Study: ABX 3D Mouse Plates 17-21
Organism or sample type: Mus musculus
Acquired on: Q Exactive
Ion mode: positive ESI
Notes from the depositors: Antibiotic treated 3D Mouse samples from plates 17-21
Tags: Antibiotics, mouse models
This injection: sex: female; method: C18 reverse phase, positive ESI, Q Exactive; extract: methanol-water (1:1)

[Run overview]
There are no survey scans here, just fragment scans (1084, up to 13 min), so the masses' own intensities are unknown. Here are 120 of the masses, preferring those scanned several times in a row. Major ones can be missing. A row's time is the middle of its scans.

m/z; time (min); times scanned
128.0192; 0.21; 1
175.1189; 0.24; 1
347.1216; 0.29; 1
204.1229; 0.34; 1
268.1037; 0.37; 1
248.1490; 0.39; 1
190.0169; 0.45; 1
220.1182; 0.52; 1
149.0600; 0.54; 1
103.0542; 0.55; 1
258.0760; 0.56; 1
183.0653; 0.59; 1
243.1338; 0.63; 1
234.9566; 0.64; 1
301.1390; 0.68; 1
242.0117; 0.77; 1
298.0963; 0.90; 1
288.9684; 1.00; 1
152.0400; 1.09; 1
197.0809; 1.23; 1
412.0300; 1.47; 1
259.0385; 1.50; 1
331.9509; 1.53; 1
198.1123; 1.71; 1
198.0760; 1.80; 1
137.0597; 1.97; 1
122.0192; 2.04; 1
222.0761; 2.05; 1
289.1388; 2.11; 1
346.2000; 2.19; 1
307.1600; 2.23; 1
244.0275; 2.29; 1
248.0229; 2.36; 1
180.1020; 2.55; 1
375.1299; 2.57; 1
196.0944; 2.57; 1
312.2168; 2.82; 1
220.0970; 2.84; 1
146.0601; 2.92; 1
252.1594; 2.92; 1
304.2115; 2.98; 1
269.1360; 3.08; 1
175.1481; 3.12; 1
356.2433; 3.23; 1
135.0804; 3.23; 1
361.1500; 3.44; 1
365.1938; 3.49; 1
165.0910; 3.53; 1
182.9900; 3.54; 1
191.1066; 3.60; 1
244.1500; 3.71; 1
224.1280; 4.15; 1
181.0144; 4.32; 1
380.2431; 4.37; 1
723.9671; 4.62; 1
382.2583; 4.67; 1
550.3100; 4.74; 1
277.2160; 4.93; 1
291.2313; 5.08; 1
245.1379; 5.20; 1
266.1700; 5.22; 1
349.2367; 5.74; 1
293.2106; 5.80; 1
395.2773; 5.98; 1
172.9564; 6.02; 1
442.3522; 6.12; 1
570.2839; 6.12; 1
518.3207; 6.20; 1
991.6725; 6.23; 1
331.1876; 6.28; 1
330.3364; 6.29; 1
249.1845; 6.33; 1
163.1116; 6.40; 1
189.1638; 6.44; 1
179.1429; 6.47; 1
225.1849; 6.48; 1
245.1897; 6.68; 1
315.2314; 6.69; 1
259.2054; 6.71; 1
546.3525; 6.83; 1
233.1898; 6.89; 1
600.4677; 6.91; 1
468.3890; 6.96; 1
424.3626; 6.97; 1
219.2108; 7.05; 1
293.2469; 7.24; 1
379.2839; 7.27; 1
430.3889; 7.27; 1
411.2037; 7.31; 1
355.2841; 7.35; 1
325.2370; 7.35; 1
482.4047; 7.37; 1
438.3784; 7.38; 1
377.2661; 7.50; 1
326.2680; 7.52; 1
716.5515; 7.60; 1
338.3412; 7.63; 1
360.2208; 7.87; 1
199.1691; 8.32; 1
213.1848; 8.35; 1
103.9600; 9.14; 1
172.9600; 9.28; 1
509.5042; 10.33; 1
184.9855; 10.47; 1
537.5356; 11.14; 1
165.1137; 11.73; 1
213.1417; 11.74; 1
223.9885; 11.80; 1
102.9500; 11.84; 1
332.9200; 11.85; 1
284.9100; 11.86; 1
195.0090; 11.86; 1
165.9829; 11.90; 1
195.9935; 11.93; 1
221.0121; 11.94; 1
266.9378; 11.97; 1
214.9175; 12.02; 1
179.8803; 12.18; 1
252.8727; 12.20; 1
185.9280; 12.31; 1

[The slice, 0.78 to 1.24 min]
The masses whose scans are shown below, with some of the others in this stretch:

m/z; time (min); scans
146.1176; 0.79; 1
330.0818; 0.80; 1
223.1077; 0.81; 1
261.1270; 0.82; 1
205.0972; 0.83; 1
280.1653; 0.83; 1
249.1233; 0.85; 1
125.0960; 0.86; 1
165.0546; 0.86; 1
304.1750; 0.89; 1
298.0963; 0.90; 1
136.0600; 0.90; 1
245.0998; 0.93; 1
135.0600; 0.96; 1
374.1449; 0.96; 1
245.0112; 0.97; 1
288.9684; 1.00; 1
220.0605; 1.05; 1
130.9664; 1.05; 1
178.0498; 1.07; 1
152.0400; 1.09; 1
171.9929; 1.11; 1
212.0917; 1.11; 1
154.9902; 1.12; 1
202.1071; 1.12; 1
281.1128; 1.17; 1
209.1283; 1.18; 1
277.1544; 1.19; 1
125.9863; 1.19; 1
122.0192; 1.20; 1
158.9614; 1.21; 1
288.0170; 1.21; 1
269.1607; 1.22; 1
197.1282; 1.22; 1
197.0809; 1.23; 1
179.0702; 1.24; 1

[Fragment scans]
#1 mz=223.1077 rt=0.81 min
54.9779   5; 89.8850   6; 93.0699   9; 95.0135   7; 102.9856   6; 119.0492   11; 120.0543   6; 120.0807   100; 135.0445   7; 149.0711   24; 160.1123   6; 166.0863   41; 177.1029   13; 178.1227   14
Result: Likely Glycyl-phenylalanine, NCC(=O)NC(Cc1ccccc1)C(=O)O or a close isomer (C11H14N2O3, [M+H]+).
Annotated peaks: 93.0699: C7H9+ | 95.0135: C5H3O2+ | 119.0492: C8H7O+ | 120.0807: C8H10N+ | 135.0445: C8H7O2+ (C3H8N2O lost) | 149.0711: C8H9N2O+ (C3H6O2 lost) | 166.0863: C9H12NO2+ (C2H3NO lost) | 177.1029: C10H13N2O+ (CH2O2 lost)

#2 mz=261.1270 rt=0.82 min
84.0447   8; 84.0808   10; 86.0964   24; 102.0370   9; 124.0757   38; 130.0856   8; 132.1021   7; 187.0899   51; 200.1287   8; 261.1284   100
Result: Tentative formulas, best first: C11H21N2O3S+, score 0.77. The first would be C11H20N2O3S as [M+H]+. Under C11H21N2O3S+: assigned product ions: 200.1287 C10H18NO3+, 187.0899 C8H15N2OS+, 132.1021 C6H14NO2+, 130.0856 C6H12NO2+, 124.0757 C7H10NO+, 102.0370 C4H8NS+, 86.0964 C5H12N+, 84.0808 C5H10N+, 84.0447 C4H6NO+.

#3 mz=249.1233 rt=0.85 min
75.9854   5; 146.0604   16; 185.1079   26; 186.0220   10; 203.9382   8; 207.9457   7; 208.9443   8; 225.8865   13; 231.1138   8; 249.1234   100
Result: Likely formula C13H16N2O3 ([M+H]+, ion C13H17N2O3+).

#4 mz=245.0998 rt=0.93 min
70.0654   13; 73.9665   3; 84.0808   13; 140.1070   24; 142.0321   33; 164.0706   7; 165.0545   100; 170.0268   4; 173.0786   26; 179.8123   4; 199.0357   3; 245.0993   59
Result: By mass alone: 140.1070 C8H14NO+, 84.0808 C5H10N+, 70.0654 C4H8N+.

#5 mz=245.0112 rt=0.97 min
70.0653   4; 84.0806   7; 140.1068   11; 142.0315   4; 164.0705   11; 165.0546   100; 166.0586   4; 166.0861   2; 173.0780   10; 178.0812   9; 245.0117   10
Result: Ion formula probably C9H9O6S+.
Annotated peaks: 165.0546: C9H9O3+ (SO3 lost) | 245.0117: precursor

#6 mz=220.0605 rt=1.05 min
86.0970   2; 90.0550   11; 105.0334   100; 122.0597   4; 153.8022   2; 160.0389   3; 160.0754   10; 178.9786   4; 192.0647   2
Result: Tentatively Benzoyl-aspartic acid, O=C(O)CC(NC(=O)c1ccccc1)C(=O)O (C11H11NO5, [M+H-H2O]+).
Possible structures for C11H11NO5 [M+H-H2O]+ (probability): 65% Benzoyl-aspartic acid, O=C(O)CC(NC(=O)c1ccccc1)C(=O)O | 35% none of these
Annotated peaks: 105.0334: C7H5O+ | 122.0597: C7H8NO+ (C4H2O3 lost)

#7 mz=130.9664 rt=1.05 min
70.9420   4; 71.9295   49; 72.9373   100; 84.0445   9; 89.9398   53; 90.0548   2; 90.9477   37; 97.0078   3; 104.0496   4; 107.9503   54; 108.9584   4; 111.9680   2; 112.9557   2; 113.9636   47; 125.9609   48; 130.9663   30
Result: Likely inorganic or metal-containing ion.

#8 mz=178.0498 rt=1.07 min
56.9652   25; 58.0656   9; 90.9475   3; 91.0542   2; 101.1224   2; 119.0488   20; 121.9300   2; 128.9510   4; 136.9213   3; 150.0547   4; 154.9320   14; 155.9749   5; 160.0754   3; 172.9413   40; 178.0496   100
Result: Ion formula probably C9H8NO3+. This spectrum alone may not be enough to confirm it.

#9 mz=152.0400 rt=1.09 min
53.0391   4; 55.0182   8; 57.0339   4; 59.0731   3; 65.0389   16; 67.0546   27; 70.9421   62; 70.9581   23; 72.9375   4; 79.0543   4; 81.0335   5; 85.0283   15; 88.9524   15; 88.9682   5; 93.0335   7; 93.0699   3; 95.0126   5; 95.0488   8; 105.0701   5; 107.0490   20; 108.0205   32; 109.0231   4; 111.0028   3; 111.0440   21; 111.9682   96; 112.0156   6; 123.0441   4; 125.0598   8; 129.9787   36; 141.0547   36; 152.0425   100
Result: No annotation.

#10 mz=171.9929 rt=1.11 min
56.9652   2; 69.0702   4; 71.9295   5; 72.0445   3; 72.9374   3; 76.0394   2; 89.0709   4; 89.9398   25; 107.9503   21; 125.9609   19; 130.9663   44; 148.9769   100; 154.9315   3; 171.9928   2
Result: Likely inorganic or metal-containing ion.

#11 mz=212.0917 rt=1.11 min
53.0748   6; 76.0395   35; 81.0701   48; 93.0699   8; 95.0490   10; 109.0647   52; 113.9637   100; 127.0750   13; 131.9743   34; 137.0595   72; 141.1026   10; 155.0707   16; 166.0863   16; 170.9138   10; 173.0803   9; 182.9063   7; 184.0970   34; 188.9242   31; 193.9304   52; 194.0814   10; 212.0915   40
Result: Composition C10H14NO4+; not identified further. Likely class: Carboxylic acids and derivatives.
Annotated peaks: 76.0395: C2H6NO2+ | 81.0701: C6H9+ | 93.0699: C7H9+ | 95.0490: C6H7O+ | 109.0647: C7H9O+ | 127.0750: C7H11O2+ (C3H3NO2 lost) | 137.0595: C8H9O2+ (C2H5NO2 lost) | 155.0707: C8H11O3+ (C2H3NO lost) | 166.0863: C9H12NO2+ (CH2O2 lost) | 173.0803: C8H13O4+ (C2HN lost) | 184.0970: C9H14NO3+ (CO lost) | 194.0814: C10H12NO3+ (H2O lost) | 212.0915: precursor

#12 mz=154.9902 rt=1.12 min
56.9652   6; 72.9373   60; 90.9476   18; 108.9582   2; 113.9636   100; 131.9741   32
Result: Likely inorganic or metal-containing ion.

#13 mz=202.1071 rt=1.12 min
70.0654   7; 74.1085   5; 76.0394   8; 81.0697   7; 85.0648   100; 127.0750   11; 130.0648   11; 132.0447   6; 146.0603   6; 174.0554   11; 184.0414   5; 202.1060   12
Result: Tentatively 2-[[2-(oxan-2-yl)acetyl]amino]acetic acid, O=C(O)CNC(=O)CC1CCCCO1 (C9H15NO4, [M+H]+).
Possible structures for C9H15NO4 [M+H]+ (probability): 67% 2-[[2-(oxan-2-yl)acetyl]amino]acetic acid, O=C(O)CNC(=O)CC1CCCCO1 | 33% none of these
Annotated peaks: 70.0654: C4H8N+ | 76.0394: C2H6NO2+ | 81.0697: C6H9+ | 85.0648: C5H9O+ | 127.0750: C7H11O2+ (C2H5NO2 lost) | 130.0648: C9H8N+ | 132.0447: C8H6NO+ | 202.1060: precursor

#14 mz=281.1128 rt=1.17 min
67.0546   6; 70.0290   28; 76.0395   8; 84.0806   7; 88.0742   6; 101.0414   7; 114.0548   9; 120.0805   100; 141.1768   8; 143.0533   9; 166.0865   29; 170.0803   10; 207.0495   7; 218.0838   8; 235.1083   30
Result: Tentatively beta-aspartyl-phenylalanine, NC(CC(=O)NC(Cc1ccccc1)C(=O)O)C(=O)O (C13H16N2O5, [M+H]+).
Possible structures for C13H16N2O5 [M+H]+ (probability): 58% beta-aspartyl-phenylalanine, NC(CC(=O)NC(Cc1ccccc1)C(=O)O)C(=O)O | 5% Asp-Phe, NC(CC(=O)O)C(=O)NC(Cc1ccccc1)C(=O)O | 37% none of these
Annotated peaks: 67.0546: C5H7+ | 70.0290: C3H4NO+ | 76.0395: C2H6NO2+ | 84.0806: C5H10N+ | 114.0548: C5H8NO2+ | 120.0805: C8H10N+ | 166.0865: C9H12NO2+ | 170.0803: C8H12NO3+ | 235.1083: C12H15N2O3+ (CH2O2 lost)

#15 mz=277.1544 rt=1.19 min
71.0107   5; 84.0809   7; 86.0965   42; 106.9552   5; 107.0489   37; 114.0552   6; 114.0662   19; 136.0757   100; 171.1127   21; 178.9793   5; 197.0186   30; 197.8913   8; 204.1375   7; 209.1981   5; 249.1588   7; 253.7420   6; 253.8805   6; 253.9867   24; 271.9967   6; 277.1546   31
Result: Likely Cyclo(Tyr-Leu), CC(C)CC1NC(=O)C(Cc2ccc(O)cc2)NC1=O or a close isomer (C15H20N2O3, [M+H]+). Likely class: Carboxylic acids and derivatives.
Annotated peaks: 84.0809: C5H10N+ | 86.0965: C5H12N+ | 107.0489: C7H7O+ | 114.0552: C5H8NO2+ | 136.0757: C8H10NO+ | 171.1127: C8H15N2O2+ | 204.1375: C13H18NO+ (C2H3NO2 lost) | 249.1588: C14H21N2O2+ (CO lost) | 277.1546: precursor

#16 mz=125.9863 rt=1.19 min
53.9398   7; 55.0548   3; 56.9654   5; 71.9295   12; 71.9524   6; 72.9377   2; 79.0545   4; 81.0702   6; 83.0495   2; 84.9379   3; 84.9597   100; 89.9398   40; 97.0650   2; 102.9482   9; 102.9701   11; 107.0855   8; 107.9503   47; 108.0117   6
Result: Likely inorganic or metal-containing ion.

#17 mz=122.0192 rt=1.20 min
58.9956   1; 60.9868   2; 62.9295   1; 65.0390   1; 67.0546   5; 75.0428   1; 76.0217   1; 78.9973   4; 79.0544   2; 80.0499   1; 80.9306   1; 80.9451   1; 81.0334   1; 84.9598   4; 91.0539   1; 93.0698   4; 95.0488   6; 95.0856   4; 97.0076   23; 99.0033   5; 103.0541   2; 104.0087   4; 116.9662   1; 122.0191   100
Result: Neutral losses: H2O to 104.0087.

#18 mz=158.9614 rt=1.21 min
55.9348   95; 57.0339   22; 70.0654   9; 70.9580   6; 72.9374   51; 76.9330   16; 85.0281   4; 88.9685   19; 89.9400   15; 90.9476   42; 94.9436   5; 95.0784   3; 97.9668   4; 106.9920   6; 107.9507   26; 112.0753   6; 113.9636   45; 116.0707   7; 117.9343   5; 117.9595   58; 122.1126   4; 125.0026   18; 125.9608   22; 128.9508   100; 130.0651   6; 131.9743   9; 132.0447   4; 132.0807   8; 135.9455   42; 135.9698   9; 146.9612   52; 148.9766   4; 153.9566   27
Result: Likely salt cluster ion.

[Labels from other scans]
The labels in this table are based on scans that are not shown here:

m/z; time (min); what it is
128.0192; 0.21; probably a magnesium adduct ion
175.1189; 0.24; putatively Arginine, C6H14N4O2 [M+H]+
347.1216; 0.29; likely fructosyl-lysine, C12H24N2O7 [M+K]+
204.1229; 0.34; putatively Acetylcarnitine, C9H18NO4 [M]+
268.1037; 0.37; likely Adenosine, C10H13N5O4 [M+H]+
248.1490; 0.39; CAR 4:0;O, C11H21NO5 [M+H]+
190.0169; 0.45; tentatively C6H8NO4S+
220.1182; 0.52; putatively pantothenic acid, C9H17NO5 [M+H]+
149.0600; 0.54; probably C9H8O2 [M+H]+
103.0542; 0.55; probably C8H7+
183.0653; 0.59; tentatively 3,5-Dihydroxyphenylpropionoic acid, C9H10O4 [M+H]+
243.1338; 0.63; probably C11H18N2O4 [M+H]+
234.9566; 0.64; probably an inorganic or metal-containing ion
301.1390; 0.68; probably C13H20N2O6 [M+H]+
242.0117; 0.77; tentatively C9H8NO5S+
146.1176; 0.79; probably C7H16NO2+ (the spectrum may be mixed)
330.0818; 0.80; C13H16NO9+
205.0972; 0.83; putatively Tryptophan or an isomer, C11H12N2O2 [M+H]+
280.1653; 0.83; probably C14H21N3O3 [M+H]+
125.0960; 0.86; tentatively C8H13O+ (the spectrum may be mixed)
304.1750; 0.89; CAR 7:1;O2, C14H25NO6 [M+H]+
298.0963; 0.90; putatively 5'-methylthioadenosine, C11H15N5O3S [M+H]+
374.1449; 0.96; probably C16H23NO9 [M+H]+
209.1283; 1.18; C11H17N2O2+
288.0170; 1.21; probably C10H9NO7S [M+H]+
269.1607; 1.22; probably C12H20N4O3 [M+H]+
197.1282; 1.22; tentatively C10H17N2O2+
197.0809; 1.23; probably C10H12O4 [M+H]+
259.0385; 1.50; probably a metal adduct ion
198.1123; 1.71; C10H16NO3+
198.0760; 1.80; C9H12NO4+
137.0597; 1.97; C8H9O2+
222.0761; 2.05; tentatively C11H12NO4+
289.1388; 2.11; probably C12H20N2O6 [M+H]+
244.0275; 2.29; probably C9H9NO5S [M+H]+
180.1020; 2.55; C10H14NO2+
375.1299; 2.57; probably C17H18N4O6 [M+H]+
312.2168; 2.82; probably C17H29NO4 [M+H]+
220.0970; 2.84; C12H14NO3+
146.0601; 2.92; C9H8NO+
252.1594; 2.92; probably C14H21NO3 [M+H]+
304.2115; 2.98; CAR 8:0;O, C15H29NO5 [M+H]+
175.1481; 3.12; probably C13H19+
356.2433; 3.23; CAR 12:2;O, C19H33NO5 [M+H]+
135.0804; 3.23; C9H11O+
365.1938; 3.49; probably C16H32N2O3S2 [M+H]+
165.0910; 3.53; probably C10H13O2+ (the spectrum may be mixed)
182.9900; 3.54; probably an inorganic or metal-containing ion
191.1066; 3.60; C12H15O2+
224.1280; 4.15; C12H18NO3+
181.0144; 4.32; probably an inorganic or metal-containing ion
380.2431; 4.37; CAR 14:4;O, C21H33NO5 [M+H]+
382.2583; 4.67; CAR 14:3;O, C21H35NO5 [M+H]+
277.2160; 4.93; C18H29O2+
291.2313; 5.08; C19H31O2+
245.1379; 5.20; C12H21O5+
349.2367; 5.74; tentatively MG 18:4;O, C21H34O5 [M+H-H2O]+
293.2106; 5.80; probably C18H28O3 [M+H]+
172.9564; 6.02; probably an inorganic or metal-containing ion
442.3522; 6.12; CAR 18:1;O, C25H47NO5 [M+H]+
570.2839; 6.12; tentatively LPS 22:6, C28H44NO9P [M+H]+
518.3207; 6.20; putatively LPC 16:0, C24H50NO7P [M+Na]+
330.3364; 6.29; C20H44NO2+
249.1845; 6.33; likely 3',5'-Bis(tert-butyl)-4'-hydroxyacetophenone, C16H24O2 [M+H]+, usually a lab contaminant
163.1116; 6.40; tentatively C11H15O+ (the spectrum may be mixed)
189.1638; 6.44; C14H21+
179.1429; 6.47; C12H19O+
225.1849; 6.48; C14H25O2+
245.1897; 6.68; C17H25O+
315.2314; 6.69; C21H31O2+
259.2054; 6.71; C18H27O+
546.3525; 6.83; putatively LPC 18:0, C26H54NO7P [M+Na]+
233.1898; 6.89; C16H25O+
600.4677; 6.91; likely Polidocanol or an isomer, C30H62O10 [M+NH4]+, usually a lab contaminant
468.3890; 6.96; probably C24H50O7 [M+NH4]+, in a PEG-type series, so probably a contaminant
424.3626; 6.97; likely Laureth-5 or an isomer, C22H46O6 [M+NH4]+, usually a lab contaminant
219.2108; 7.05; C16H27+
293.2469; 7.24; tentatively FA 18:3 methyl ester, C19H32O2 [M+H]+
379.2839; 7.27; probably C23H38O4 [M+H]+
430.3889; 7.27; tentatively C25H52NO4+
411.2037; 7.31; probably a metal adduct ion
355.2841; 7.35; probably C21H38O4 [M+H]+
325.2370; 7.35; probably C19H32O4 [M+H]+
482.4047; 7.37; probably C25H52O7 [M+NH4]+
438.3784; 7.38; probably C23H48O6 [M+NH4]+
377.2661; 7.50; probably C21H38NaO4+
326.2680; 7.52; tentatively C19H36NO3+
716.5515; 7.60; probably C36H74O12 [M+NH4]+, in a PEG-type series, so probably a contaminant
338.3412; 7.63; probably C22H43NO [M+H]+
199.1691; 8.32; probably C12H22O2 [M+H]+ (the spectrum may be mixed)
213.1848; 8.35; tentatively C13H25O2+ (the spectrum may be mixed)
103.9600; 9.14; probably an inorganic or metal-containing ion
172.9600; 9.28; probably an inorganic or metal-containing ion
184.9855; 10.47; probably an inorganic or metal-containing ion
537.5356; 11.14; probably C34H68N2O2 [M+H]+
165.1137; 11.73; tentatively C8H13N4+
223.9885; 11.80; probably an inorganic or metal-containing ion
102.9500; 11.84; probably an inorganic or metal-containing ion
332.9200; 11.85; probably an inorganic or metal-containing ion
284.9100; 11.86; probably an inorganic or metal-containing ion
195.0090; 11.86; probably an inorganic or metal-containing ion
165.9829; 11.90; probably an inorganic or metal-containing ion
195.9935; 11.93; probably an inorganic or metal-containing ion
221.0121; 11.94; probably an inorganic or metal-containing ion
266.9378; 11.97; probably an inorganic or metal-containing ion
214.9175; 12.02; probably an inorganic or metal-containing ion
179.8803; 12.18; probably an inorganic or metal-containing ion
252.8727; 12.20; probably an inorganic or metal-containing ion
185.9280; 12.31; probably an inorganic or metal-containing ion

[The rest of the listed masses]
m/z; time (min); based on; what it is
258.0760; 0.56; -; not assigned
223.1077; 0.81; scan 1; likely Glycyl-phenylalanine or an isomer, C11H14N2O3 [M+H]+
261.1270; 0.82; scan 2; not assigned
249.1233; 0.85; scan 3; probably C13H16N2O3 [M+H]+
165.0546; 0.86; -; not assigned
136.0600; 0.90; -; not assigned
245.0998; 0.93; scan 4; not assigned
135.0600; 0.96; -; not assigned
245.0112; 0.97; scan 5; tentatively C9H9O6S+
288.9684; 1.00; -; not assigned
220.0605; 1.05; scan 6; tentatively Benzoyl-aspartic acid, C11H11NO5 [M+H-H2O]+
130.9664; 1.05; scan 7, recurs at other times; probably an inorganic or metal-containing ion (perhaps background, or a peak's tail)
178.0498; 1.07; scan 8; tentatively C9H8NO3+
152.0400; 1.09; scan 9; not assigned
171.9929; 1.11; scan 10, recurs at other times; probably an inorganic or metal-containing ion (perhaps background, or a peak's tail)
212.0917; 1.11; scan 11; C10H14NO4+
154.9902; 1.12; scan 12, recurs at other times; probably an inorganic or metal-containing ion (perhaps background, or a peak's tail)
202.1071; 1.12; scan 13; tentatively 2-[[2-(oxan-2-yl)acetyl]amino]acetic acid, C9H15NO4 [M+H]+
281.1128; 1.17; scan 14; tentatively beta-aspartyl-phenylalanine, C13H16N2O5 [M+H]+
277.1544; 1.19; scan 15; likely Cyclo(Tyr-Leu) or an isomer, C15H20N2O3 [M+H]+
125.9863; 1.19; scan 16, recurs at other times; probably an inorganic or metal-containing ion (perhaps background, or a peak's tail)
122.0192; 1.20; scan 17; not assigned
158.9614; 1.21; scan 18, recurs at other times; probably a salt cluster ion (perhaps background, or a peak's tail)
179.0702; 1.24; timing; probably [M+H-H2O]+ of the molecule that gives 197.0809 (C10H12O4)
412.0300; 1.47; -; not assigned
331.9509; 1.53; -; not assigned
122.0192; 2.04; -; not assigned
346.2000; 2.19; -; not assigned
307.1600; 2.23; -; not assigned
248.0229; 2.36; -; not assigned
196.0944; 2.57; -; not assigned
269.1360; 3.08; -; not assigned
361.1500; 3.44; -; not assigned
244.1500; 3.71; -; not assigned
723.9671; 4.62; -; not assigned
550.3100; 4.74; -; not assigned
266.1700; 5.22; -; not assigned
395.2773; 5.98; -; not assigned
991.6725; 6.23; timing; probably [2M+H]+ of the molecule that gives 518.3207 (putatively LPC 16:0)
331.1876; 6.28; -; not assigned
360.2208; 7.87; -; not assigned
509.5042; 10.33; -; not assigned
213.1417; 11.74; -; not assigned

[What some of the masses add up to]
- At 1.23 min, 2 masses probably come from one molecule, C10H12O4: 197.0809 [M+H]+ and 179.0702 [M+H-H2O]+.
- At 6.20 min, 2 masses probably come from one molecule, putatively LPC 16:0 (C24H50NO7P): 518.3207 [M+Na]+ and 991.6725 [2M+H]+.